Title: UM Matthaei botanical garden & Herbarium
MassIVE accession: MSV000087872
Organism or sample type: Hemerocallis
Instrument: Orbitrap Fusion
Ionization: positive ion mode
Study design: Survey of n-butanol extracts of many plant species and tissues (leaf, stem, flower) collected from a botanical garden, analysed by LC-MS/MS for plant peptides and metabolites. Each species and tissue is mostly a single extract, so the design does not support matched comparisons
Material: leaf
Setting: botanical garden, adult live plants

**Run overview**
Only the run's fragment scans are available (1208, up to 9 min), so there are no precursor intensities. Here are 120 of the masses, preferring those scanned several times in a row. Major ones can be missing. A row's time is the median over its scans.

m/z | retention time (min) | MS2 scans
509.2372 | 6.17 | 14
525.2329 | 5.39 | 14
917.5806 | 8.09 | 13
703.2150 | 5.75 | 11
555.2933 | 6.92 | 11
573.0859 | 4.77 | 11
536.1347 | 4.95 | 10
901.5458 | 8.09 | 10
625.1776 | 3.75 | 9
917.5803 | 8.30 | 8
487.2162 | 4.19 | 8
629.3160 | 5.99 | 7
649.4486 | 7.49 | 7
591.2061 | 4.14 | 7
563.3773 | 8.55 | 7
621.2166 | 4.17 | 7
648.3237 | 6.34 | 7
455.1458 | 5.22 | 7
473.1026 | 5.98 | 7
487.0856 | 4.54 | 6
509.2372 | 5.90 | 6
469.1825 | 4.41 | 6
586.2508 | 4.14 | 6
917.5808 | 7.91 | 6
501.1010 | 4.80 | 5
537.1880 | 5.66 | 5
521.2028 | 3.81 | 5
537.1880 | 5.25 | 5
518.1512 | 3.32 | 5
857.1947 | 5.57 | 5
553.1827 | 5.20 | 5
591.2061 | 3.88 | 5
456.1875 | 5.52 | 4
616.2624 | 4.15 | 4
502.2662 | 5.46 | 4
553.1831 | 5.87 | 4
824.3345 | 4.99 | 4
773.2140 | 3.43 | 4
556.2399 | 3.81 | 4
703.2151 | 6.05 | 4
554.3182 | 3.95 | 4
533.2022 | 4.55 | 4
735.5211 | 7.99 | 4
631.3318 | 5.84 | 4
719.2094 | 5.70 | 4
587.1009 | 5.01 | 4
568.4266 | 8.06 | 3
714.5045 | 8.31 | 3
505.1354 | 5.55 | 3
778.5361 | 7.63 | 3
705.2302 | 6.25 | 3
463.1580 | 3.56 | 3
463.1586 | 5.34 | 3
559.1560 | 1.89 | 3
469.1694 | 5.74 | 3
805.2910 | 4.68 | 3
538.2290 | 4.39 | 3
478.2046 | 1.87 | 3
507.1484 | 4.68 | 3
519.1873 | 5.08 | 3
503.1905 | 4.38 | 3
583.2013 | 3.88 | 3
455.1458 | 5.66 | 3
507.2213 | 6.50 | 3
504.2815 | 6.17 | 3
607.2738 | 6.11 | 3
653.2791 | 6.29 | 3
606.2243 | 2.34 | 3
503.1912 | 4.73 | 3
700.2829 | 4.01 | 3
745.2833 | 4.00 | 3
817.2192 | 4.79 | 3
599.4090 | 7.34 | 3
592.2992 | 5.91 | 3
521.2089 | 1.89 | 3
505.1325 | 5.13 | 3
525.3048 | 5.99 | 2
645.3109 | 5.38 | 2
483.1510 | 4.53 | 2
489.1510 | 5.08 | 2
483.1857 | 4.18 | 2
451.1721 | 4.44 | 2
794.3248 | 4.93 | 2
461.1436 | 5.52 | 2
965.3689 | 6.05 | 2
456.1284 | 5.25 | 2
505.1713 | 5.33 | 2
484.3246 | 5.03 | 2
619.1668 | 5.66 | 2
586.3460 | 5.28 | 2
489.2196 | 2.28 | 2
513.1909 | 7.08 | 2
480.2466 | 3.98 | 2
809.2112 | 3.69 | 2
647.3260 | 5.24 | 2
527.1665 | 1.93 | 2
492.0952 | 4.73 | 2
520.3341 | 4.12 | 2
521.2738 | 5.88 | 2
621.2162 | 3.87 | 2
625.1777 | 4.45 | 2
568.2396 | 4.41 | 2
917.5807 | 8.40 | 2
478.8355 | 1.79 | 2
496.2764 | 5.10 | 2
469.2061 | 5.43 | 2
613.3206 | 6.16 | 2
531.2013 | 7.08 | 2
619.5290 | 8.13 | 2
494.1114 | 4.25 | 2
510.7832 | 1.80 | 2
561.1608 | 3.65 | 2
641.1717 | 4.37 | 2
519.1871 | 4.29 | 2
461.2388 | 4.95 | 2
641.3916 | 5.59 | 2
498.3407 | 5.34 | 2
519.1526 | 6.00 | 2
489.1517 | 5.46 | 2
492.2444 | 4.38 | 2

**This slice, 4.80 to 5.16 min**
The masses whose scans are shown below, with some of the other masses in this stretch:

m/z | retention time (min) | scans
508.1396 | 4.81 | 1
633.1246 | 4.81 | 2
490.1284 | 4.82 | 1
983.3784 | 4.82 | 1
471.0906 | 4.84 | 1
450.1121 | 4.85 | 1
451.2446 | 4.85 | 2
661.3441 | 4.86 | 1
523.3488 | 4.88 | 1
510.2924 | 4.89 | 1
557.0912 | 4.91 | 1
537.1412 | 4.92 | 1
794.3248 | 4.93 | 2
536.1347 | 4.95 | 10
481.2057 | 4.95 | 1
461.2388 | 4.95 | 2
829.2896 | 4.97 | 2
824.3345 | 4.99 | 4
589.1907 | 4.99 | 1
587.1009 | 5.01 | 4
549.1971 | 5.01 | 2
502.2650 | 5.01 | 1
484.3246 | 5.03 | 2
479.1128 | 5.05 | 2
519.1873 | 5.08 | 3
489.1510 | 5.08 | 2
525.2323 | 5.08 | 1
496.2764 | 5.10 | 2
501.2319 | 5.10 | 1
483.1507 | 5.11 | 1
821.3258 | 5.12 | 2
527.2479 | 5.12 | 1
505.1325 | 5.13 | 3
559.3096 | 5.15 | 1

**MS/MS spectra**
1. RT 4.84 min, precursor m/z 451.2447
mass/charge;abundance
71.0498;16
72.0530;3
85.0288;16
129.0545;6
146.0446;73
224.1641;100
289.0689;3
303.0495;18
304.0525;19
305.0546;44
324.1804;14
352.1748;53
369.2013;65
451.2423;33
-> Low-mass fragments fit 85.0288 C4H5O2+, 71.0498 C4H7O+. Candidate ion formulas, none certain: C23H35N2O7+, score 0.27.

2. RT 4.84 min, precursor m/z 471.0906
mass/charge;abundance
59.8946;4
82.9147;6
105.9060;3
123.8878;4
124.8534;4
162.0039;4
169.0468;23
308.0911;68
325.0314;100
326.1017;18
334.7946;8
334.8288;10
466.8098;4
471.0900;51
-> C21H20NaO11+; most likely C21H20O11 as [M+Na]+. No structure assigned. (p = 0.85).
Chance of each structure for C21H20O11 [M+Na]+:
  quercetin 3-O-rhamnofuranoside, CC(O)C1OC(Oc2c(-c3ccc(O)c(O)c3)oc3cc(O)cc(O)c3c2=O)C(O)C1O (0.16)
  other (0.84)
Peaks:
  m/z 471.0900 C21H20NaO11+ precursor
  m/z 326.1017 C15H18O8+•
  m/z 325.0314 C15H10NaO7+ loss of C6H10O4
  m/z 169.0468 C6H10NaO4+

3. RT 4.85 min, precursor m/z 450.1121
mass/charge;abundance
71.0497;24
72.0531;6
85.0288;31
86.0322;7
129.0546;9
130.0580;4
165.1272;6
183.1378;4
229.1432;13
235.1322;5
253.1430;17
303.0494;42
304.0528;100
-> Best ion formula, uncertain: C21H21O11+. The selected precursor is its M+1 isotope peak.

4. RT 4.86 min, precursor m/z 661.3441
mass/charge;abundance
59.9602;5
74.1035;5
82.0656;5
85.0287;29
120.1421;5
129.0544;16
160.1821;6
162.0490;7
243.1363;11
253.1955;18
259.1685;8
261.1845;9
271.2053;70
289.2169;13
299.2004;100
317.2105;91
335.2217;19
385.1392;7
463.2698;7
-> C32H53O14+; most likely C32H52O14 as [M+H]+. No structure assigned. (p = 0.96).
Peaks:
  m/z 463.2698 C26H39O7+ loss of C6H14O7
  m/z 335.2217 C20H31O4+
  m/z 317.2105 C20H29O3+
  m/z 299.2004 C20H27O2+
  m/z 289.2169 C19H29O2+
  m/z 271.2053 C19H27O+
  m/z 261.1845 C17H25O2+
  m/z 259.1685 C17H23O2+
  m/z 253.1955 C19H25+
  m/z 129.0544 C6H9O3+
  m/z 85.0287 C4H5O2+

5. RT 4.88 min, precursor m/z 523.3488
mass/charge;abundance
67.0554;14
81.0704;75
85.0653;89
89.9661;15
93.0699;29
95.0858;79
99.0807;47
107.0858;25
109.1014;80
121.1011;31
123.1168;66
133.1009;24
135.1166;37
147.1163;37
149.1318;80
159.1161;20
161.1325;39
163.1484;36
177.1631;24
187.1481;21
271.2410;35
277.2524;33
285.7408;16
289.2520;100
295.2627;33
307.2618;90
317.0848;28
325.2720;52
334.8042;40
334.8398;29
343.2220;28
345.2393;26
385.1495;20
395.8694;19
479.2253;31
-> Low-mass fragments fit 163.1484 C12H19+, 161.1325 C12H17+, 159.1161 C12H15+, 149.1318 C11H17+, 147.1163 C11H15+, 135.1166 C10H15+, 133.1009 C10H13+, 123.1168 C9H15+, 121.1011 C9H13+, 109.1014 C8H13+, 107.0858 C8H11+, 99.0807 C6H11O+, 95.0858 C7H11+, 93.0699 C7H9+, 85.0653 C5H9O+, 81.0704 C6H9+.

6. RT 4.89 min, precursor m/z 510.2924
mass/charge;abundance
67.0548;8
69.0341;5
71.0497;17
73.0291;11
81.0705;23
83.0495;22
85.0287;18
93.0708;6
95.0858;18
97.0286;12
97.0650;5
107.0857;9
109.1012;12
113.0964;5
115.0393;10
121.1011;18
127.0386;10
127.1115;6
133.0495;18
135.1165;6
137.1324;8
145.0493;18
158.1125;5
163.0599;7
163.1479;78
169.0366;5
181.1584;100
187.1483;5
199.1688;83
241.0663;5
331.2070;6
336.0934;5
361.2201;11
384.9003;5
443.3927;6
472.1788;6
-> C23H44NO11+; most likely C23H40O11 as [M+NH4]+. No structure assigned. (p = 0.98).
Peaks:
  m/z 199.1688 C12H23O2+
  m/z 187.1483 C14H19+
  m/z 181.1584 C12H21O+
  m/z 163.1479 C12H19+
  m/z 163.0599 C6H11O5+
  m/z 145.0493 C6H9O4+
  m/z 137.1324 C10H17+
  m/z 135.1165 C10H15+
  m/z 133.0495 C5H9O4+
  m/z 127.1115 C8H15O+
  m/z 127.0386 C6H7O3+
  m/z 121.1011 C9H13+
  m/z 115.0393 C5H7O3+
  m/z 113.0964 C7H13O+
  m/z 109.1012 C8H13+
  m/z 107.0857 C8H11+
  m/z 97.0650 C6H9O+
  m/z 97.0286 C5H5O2+
  m/z 95.0858 C7H11+
  m/z 93.0708 C7H9+
  m/z 85.0287 C4H5O2+
  m/z 83.0495 C5H7O+
  m/z 81.0705 C6H9+
  m/z 73.0291 C3H5O2+
  m/z 71.0497 C4H7O+
  m/z 69.0341 C4H5O+
  m/z 67.0548 C5H7+

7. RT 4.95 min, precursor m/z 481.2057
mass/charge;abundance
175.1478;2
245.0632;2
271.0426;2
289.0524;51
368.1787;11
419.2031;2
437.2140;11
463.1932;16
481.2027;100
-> Best ion formula, uncertain: C22H34NaO10+. (p = 0.51).
Peaks:
  m/z 481.2027 C22H34NaO10+ precursor
  m/z 463.1932 C22H32NaO9+ loss of H2O
  m/z 437.2140 C21H34NaO8+ loss of CO2
  m/z 419.2031 C21H32NaO7+ loss of CH2O3
  m/z 289.0524 C9H14NaO9+ loss of C13H20O
  m/z 245.0632 C8H14NaO7+
  m/z 175.1478 C13H19+

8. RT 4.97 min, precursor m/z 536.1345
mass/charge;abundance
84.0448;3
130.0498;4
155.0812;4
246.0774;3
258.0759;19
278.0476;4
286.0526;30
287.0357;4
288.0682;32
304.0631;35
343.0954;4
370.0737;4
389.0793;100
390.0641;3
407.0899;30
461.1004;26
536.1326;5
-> C23H26N3O10S+; most likely C23H25N3O10S as [M+H]+. No structure assigned. (p = 0.72). Likely class: Carboxylic acids and derivatives.
Chance of each structure for C23H25N3O10S [M+H]+:
  NC(CCC(=O)NC(CSc1c(C(=O)c2ccccc2)cc(O)c(O)c1O)C(=O)NCC(=O)O)C(=O)O (in silico) (0.15)
  other (0.85)
Peaks:
  m/z 536.1326 C23H26N3O10S+ precursor
  m/z 461.1004 C21H21N2O8S+ loss of C2H5NO2
  m/z 407.0899 C18H19N2O7S+ loss of C5H7NO3
  m/z 304.0631 C15H14NO4S+

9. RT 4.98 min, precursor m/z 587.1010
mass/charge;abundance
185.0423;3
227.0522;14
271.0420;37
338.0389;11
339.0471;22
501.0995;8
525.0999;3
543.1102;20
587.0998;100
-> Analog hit: Quercetin 3-O-malonylglucoside | O=C(O)CC(=O)OCC1OC(Oc2c(-c3ccc(O)c(O)c3)oc3cc(O)cc(O)c3c2=O)C(O)C(O)C1O | [M+Na]+ | delta +14.0157 | +CH2. Formula C25H24O15, [M+Na]+. Treat the relationship as a lead only.
Peaks:
  m/z 587.0998 C25H24NaO15+ precursor
  m/z 543.1102 C24H24NaO13+ loss of CO2
  m/z 501.0995 C22H22NaO12+ loss of C3H2O3
  m/z 339.0471 C16H12NaO7+
  m/z 338.0389 C16H11NaO7+•
  m/z 271.0420 C9H12NaO8+
  m/z 227.0522 C8H12NaO6+
  m/z 185.0423 C6H10NaO5+

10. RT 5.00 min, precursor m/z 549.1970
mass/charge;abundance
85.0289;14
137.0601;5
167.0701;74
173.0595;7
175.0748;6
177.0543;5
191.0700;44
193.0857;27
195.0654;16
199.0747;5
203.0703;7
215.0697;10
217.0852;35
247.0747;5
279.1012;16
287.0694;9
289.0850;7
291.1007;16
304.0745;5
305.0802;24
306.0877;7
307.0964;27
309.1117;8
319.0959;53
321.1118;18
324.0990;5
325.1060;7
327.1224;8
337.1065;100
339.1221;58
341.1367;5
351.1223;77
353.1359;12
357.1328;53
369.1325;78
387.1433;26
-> Tentatively COc1cc(C2Oc3c(OC)cc(C=CC=O)cc3C2COC2OC(CO)C(O)C(O)C2O)cc(OC)c1O or a related isomer (C27H32O12, [M+H]+). (p = 0.51). Likely class: 2-arylbenzofuran flavonoids.
Chance of each structure for C27H32O12 [M+H]+:
  COc1cc(C2Oc3c(OC)cc(C=CC=O)cc3C2COC2OC(CO)C(O)C(O)C2O)cc(OC)c1O (0.29)
  other (0.71)
Peaks:
  m/z 387.1433 C21H23O7+ loss of C6H10O5
  m/z 369.1325 C21H21O6+ loss of C6H12O6
  m/z 357.1328 C20H21O6+ loss of C7H12O6
  m/z 351.1223 C21H19O5+ loss of C6H14O7
  m/z 339.1221 C20H19O5+
  m/z 337.1065 C20H17O5+
  m/z 327.1224 C19H19O5+
  m/z 325.1060 C19H17O5+
  m/z 321.1118 C20H17O4+
  m/z 309.1117 C19H17O4+
  m/z 307.0964 C19H15O4+
  m/z 291.1007 C19H15O3+
  m/z 289.0850 C19H13O3+
  m/z 287.0694 C19H11O3+
  m/z 279.1012 C18H15O3+
  m/z 247.0747 C17H11O2+
  m/z 217.0852 C13H13O3+
  m/z 215.0697 C13H11O3+
  m/z 203.0703 C12H11O3+
  m/z 199.0747 C13H11O2+
  m/z 195.0654 C10H11O4+
  m/z 193.0857 C11H13O3+
  m/z 191.0700 C11H11O3+
  m/z 177.0543 C10H9O3+
  m/z 175.0748 C11H11O2+
  m/z 173.0595 C11H9O2+
  m/z 167.0701 C9H11O3+
  m/z 137.0601 C8H9O2+
  m/z 85.0289 C4H5O2+

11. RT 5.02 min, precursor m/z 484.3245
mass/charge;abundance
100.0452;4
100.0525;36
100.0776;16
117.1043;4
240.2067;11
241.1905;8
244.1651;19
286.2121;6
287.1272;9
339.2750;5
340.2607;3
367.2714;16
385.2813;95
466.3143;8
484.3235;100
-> Unassigned.

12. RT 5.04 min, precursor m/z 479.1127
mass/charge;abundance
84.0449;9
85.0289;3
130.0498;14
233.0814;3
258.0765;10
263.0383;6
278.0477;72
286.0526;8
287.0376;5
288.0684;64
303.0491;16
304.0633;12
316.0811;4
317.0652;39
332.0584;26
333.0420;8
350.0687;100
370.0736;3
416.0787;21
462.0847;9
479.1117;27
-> Precursor loses C5H7NO3 to 350.0687. Candidate ion formulas, none certain: C21H23N2O9S+, score 0.56. The first would be C21H22N2O9S as [M+H]+. If C21H23N2O9S+: peaks explained: 462.0847 C21H20NO9S+, 416.0787 C20H18NO7S+, 350.0687 C16H16NO6S+, 333.0420 C16H13O6S+, 332.0584 C16H14NO5S+, 304.0633 C15H14NO4S+, 288.0684 C15H14NO3S+, 287.0376 C15H11O4S+, 286.0526 C15H12NO3S+, 278.0477 C13H12NO4S+, 263.0383 C13H11O4S+, 258.0765 C14H12NO4+, 130.0498 C5H8NO3+, 84.0449 C4H6NO+.

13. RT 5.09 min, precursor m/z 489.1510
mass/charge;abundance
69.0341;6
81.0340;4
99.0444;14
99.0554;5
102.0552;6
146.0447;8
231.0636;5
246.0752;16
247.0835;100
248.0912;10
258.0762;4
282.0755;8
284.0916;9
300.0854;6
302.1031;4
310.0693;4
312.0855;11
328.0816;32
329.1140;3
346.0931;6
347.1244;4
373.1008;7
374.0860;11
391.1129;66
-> Low-mass fragments fit 102.0552 C4H8NO2+, 99.0444 C5H7O2+, 69.0341 C4H5O+. Candidate ion formulas, none certain: C23H25N2O10+, score 0.42.

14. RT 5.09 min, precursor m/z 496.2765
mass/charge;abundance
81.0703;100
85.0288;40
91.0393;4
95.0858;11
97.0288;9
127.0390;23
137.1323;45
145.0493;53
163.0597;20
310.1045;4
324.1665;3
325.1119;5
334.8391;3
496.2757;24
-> Tentatively Jasminoside N, CC(C)=CCCC(C)=CCOC1OC(COC2OC(CO)C(O)C(O)C2O)C(O)C(O)C1O or a related isomer (C22H38O11, [M+NH4]+). (p = 0.51).
Chance of each structure for C22H38O11 [M+NH4]+:
  Jasminoside N, CC(C)=CCCC(C)=CCOC1OC(COC2OC(CO)C(O)C(O)C2O)C(O)C(O)C1O (0.12)
  C=CC(C)(CCC=C(C)C)OC1OC(CO)C(OC2OC(CO)C(O)C(O)C2O)C(O)C1O (0.09)
  CC(C)=CCCC(C)=CCOC1OC(CO)C(OC2OC(CO)C(O)C(O)C2O)C(O)C1O (0.06)
  C=CC(C)(CCC=C(C)C)OC1OC(COC2OC(CO)C(O)C(O)C2O)C(O)C(O)C1O (in silico) (0.03)
  other (0.70)
Peaks:
  m/z 496.2757 C22H42NO11+ precursor
  m/z 325.1119 C12H21O10+ loss of C10H21NO
  m/z 163.0597 C6H11O5+
  m/z 145.0493 C6H9O4+
  m/z 137.1323 C10H17+
  m/z 127.0390 C6H7O3+
  m/z 97.0288 C5H5O2+
  m/z 95.0858 C7H11+
  m/z 91.0393 C3H7O3+
  m/z 85.0288 C4H5O2+
  m/z 81.0703 C6H9+

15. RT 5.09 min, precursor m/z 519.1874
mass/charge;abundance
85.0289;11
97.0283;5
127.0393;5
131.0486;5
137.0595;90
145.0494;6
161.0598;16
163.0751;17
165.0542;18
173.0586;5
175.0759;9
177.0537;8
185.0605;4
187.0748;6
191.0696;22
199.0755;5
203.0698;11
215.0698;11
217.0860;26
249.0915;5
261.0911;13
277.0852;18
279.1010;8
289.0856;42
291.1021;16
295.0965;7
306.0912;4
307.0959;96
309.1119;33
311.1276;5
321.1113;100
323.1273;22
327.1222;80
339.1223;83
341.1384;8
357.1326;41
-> Composition C26H31O11+; not identified further. (p = 0.98).
Peaks:
  m/z 357.1326 C20H21O6+ loss of C6H10O5
  m/z 341.1384 C20H21O5+ loss of C6H10O6
  m/z 339.1223 C20H19O5+ loss of C6H12O6
  m/z 327.1222 C19H19O5+ loss of C7H12O6
  m/z 323.1273 C20H19O4+ loss of C6H12O7
  m/z 321.1113 C20H17O4+ loss of C6H14O7
  m/z 311.1276 C19H19O4+
  m/z 309.1119 C19H17O4+
  m/z 307.0959 C19H15O4+
  m/z 295.0965 C18H15O4+
  m/z 291.1021 C19H15O3+
  m/z 279.1010 C18H15O3+
  m/z 277.0852 C18H13O3+
  m/z 261.0911 C18H13O2+
  m/z 249.0915 C17H13O2+
  m/z 217.0860 C13H13O3+
  m/z 215.0698 C13H11O3+
  m/z 203.0698 C12H11O3+
  m/z 199.0755 C13H11O2+
  m/z 191.0696 C11H11O3+
  m/z 187.0748 C12H11O2+
  m/z 175.0759 C11H11O2+
  m/z 165.0542 C9H9O3+
  m/z 163.0751 C10H11O2+
  m/z 161.0598 C10H9O2+
  m/z 145.0494 C6H9O4+
  m/z 137.0595 C8H9O2+
  m/z 131.0486 C9H7O+
  m/z 127.0393 C6H7O3+
  m/z 97.0283 C5H5O2+
  m/z 85.0289 C4H5O2+

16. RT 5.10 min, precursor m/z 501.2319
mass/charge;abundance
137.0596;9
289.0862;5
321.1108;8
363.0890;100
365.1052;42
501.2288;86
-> Appears at about the same time as scan 14, and together they fit one molecule, C22H38O11, as [M+NH4]+ there and [M+Na]+ here. The ion is then C22H38NaO11+.
Peaks:
  m/z 501.2288 C22H38NaO11+ precursor
  m/z 365.1052 C12H22NaO11+ loss of C10H16
  m/z 363.0890 C12H20NaO11+ loss of C10H18
  m/z 137.0596 C8H9O2+

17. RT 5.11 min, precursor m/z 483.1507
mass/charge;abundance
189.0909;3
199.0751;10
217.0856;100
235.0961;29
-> Composition C22H27O12+; not identified further. This ion alone may not settle the call. (p = 0.97).
Peaks:
  m/z 235.0961 C13H15O4+
  m/z 217.0856 C13H13O3+
  m/z 199.0751 C13H11O2+

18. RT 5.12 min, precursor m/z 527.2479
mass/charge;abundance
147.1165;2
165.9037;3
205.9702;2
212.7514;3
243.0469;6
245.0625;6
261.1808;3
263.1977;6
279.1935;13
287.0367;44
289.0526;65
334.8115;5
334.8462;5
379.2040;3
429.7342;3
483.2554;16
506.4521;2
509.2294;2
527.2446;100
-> C24H40NaO11+; most likely C24H40O11 as [M+Na]+. No structure assigned. (p = 0.87).
Peaks:
  m/z 527.2446 C24H40NaO11+ precursor
  m/z 483.2554 C23H40NaO9+ loss of CO2
  m/z 289.0526 C9H14NaO9+
  m/z 287.0367 C9H12NaO9+
  m/z 279.1935 C15H28NaO3+
  m/z 263.1977 C15H28NaO2+
  m/z 245.0625 C8H14NaO7+
  m/z 243.0469 C8H12NaO7+

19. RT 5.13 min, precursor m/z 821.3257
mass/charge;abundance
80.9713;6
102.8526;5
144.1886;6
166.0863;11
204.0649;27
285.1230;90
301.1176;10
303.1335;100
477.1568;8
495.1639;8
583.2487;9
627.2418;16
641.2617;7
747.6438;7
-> C41H49N4O14+; most likely C41H48N4O14 as [M+H]+. No structure assigned. (p = 0.96). Likely class: Tetrapyrroles and derivatives.
Chance of each structure:
  COC(=O)C1C(=O)c2c([nH]c(Cc3[nH]c(C=O)c(C)c3CCOC3OC(CO)C(O)C(O)C3O)c2C)C1c1[nH]c(C=C2NC(=O)C(C3CO3)=C2C)c(C)c1CCC(=O)O as [M+H]+ (in silico) (0.10)
  Ep-PxB-2, COC(=O)C1C(=O)c2c([nH]c(Cc3[nH]c(C=O)c(C)c3CCOC3OC(CO)C(O)C(O)C3O)c2C)C1c1[nH]c(C=C2NC(=O)C(C(O)CO)=C2C)c(C)c1CCC(=O)O as [M+H-H2O]+ (0.04)
  COC(=O)C1C(=O)c2c([nH]c(Cc3[nH]c(C=O)c(C)c3CCOC3OC(CO)C=C(O)C3O)c2C)C1c1[nH]c(C=C2NC(=O)C(C(O)CO)=C2C)c(C)c1CCC(=O)O as [M+H]+ (in silico) (0.03)
  other (0.83)
Peaks:
  m/z 641.2617 C35H37N4O8+ loss of C6H12O6
  m/z 303.1335 C16H19N2O4+
  m/z 301.1176 C16H17N2O4+
  m/z 285.1230 C16H17N2O3+
  m/z 204.0649 C11H10NO3+
  m/z 166.0863 C9H12NO2+

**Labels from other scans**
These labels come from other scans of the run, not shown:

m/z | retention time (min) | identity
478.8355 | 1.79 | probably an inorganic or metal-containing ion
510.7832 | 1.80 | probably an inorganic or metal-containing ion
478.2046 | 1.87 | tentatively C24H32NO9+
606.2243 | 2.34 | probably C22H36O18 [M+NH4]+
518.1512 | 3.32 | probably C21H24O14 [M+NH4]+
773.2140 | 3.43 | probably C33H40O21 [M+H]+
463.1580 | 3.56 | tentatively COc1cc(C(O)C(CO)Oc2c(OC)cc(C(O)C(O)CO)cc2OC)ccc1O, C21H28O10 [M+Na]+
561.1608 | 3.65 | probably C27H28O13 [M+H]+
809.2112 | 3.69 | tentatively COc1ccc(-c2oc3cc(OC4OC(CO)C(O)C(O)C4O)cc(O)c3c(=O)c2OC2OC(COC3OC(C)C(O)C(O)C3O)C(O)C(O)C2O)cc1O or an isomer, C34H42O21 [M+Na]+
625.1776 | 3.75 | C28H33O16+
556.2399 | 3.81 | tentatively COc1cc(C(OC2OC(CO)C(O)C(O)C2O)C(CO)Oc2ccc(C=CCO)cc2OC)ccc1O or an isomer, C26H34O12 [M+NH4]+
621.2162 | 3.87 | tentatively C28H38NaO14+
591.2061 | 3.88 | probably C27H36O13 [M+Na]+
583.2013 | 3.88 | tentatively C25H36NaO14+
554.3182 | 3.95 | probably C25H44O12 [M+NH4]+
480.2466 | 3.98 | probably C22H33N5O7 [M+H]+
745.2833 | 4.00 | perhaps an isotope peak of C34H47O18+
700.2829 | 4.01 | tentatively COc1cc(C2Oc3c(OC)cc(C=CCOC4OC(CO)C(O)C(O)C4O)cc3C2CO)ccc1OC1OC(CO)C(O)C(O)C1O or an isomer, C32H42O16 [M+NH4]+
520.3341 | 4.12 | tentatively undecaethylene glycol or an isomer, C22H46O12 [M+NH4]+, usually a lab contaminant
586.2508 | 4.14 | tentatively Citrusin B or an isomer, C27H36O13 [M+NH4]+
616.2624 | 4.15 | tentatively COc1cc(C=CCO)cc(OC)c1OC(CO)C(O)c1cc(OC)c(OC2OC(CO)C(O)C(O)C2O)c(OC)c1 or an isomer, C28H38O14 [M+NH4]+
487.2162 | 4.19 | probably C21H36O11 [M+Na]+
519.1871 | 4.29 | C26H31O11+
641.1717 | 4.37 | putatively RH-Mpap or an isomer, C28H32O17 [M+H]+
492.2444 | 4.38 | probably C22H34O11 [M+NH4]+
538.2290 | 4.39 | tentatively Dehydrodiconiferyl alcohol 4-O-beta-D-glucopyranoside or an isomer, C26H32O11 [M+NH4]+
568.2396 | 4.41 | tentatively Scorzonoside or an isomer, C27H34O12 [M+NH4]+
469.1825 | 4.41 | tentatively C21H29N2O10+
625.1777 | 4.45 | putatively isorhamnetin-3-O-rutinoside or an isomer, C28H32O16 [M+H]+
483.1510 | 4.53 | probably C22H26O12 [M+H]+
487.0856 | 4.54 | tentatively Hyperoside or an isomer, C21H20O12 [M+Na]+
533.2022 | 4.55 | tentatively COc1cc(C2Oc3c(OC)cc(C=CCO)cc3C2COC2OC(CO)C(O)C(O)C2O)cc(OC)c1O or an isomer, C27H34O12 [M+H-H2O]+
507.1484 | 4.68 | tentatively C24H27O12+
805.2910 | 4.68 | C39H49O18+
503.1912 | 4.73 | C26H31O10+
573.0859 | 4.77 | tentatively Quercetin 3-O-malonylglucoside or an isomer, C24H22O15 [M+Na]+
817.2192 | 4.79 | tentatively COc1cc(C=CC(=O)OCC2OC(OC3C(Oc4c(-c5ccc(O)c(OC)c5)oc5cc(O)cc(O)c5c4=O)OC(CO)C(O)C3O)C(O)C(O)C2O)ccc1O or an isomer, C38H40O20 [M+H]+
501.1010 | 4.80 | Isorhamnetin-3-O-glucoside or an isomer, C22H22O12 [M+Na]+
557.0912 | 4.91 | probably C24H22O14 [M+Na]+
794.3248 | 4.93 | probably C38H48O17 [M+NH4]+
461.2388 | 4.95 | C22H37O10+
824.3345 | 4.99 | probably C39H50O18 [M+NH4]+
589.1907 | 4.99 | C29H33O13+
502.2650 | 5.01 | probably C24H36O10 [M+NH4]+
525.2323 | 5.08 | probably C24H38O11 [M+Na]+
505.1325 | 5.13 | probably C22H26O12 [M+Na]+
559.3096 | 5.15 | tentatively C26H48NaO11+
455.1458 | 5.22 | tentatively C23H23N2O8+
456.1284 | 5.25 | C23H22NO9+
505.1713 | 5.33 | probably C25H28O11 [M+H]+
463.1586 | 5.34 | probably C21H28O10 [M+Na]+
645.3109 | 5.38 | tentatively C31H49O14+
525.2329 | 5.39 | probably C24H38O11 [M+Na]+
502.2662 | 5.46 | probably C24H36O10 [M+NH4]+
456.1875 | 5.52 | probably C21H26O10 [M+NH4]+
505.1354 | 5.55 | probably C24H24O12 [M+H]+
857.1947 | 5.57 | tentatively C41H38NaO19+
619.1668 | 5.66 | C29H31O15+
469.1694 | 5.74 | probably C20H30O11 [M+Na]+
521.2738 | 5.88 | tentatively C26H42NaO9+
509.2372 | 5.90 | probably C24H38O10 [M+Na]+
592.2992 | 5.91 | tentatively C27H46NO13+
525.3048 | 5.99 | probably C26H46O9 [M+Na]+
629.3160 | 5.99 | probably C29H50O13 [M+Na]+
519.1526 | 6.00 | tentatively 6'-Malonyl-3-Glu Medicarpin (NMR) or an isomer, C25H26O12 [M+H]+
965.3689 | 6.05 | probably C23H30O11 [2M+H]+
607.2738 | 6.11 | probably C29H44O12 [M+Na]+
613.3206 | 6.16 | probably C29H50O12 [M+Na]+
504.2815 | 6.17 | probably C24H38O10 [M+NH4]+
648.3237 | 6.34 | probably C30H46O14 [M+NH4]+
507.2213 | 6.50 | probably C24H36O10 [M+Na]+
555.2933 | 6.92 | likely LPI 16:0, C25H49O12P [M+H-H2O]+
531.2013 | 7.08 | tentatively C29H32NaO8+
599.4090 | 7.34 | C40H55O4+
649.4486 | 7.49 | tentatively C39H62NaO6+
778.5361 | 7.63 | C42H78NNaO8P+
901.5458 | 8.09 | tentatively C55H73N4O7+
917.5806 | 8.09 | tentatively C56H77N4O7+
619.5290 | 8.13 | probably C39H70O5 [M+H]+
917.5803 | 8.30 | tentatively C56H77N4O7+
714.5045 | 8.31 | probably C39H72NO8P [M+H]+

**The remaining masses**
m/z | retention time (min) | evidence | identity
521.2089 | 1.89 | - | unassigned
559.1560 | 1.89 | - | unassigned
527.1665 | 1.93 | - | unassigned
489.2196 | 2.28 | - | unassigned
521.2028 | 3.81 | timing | probably [M+H-H2O]+ of the molecule that gives 556.2399 (C26H34O12)
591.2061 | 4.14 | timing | probably [M+Na]+ of the molecule that gives 586.2508 (tentatively Citrusin B or an isomer)
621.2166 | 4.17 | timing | probably [M+Na]+ of the molecule that gives 616.2624 (C28H38O14)
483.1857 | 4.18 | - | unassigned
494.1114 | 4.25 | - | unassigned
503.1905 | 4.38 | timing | probably [M+H-H2O]+ of the molecule that gives 538.2290 (C26H32O11)
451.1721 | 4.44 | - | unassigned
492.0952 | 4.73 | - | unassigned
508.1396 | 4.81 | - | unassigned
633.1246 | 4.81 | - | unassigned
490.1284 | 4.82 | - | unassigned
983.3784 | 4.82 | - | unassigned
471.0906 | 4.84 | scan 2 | probably C21H20O11 [M+Na]+
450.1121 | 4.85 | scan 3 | perhaps an isotope peak of C21H21O11+
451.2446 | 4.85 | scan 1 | unassigned
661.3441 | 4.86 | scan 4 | probably C32H52O14 [M+H]+
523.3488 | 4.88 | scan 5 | unassigned
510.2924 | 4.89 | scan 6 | probably C23H40O11 [M+NH4]+
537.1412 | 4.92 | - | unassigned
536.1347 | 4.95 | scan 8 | probably C23H25N3O10S [M+H]+
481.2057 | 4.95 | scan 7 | tentatively C22H34NaO10+
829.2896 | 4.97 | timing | probably [M+Na]+ of the molecule that gives 824.3345 (C39H50O18)
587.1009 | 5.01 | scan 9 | probably C25H24O15 [M+Na]+
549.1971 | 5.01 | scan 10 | tentatively COc1cc(C2Oc3c(OC)cc(C=CC=O)cc3C2COC2OC(CO)C(O)C(O)C2O)cc(OC)c1O or an isomer, C27H32O12 [M+H]+
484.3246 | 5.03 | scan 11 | unassigned
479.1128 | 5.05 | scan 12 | unassigned
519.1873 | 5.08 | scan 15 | C26H31O11+
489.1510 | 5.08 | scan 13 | unassigned
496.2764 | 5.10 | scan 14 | tentatively Jasminoside N or an isomer, C22H38O11 [M+NH4]+
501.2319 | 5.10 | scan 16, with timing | probably [M+Na]+ of the molecule that gives 496.2764 (tentatively Jasminoside N or an isomer)
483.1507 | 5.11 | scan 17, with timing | probably [M+H]+ of the molecule that gives 505.1325 (C22H26O12)
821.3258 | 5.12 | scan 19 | probably C41H48N4O14 [M+H]+
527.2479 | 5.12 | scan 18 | probably C24H40O11 [M+Na]+
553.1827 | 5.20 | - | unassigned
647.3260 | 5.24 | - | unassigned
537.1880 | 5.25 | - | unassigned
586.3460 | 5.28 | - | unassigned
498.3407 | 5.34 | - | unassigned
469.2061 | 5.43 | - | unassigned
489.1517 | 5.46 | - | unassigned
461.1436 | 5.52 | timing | probably [M+Na]+ of the molecule that gives 456.1875 (C21H26O10)
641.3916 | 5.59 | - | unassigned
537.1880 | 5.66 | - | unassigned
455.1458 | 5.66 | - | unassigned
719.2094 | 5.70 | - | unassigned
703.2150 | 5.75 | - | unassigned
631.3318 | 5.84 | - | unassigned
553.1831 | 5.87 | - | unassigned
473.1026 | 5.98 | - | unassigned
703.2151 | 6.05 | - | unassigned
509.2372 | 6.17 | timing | probably [M+Na]+ of the molecule that gives 504.2815 (C24H38O10)
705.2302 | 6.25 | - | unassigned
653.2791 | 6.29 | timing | probably [M+Na]+ of the molecule that gives 648.3237 (C30H46O14)
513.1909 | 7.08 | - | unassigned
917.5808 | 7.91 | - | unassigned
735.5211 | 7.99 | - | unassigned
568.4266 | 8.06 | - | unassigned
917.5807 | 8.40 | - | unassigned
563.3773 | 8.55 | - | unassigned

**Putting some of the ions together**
- At 3.81 min, 2 masses probably come from one molecule, tentatively COc1cc(C(OC2OC(CO)C(O)C(O)C2O)C(CO)Oc2ccc(C=CCO)cc2OC)ccc1O or an isomer (C26H34O12): 556.2399 [M+NH4]+ and 521.2028 [M+H-H2O]+.
- At 4.14 min, 2 masses probably come from one molecule, tentatively Citrusin B or an isomer (C27H36O13): 586.2508 [M+NH4]+ and 591.2061 [M+Na]+.
- At 4.15 min, 2 masses probably come from one molecule, tentatively COc1cc(C=CCO)cc(OC)c1OC(CO)C(O)c1cc(OC)c(OC2OC(CO)C(O)C(O)C2O)c(OC)c1 or an isomer (C28H38O14): 616.2624 [M+NH4]+ and 621.2166 [M+Na]+.
- At 4.39 min, 2 masses probably come from one molecule, tentatively Dehydrodiconiferyl alcohol 4-O-beta-D-glucopyranoside or an isomer (C26H32O11): 538.2290 [M+NH4]+ and 503.1905 [M+H-H2O]+.
- At 4.99 min, 2 masses probably come from one molecule, C39H50O18: 824.3345 [M+NH4]+ and 829.2896 [M+Na]+.
- At 5.10 min, 2 masses probably come from one molecule, tentatively Jasminoside N or an isomer (C22H38O11): 496.2764 [M+NH4]+ and 501.2319 [M+Na]+.
- At 5.13 min, 2 masses probably come from one molecule, C22H26O12: 505.1325 [M+Na]+ and 483.1507 [M+H]+.
- At 5.52 min, 2 masses probably come from one molecule, C21H26O10: 456.1875 [M+NH4]+ and 461.1436 [M+Na]+.
- At 6.17 min, 2 masses probably come from one molecule, C24H38O10: 504.2815 [M+NH4]+ and 509.2372 [M+Na]+.
- At 6.34 min, 2 masses probably come from one molecule, C30H46O14: 648.3237 [M+NH4]+ and 653.2791 [M+Na]+.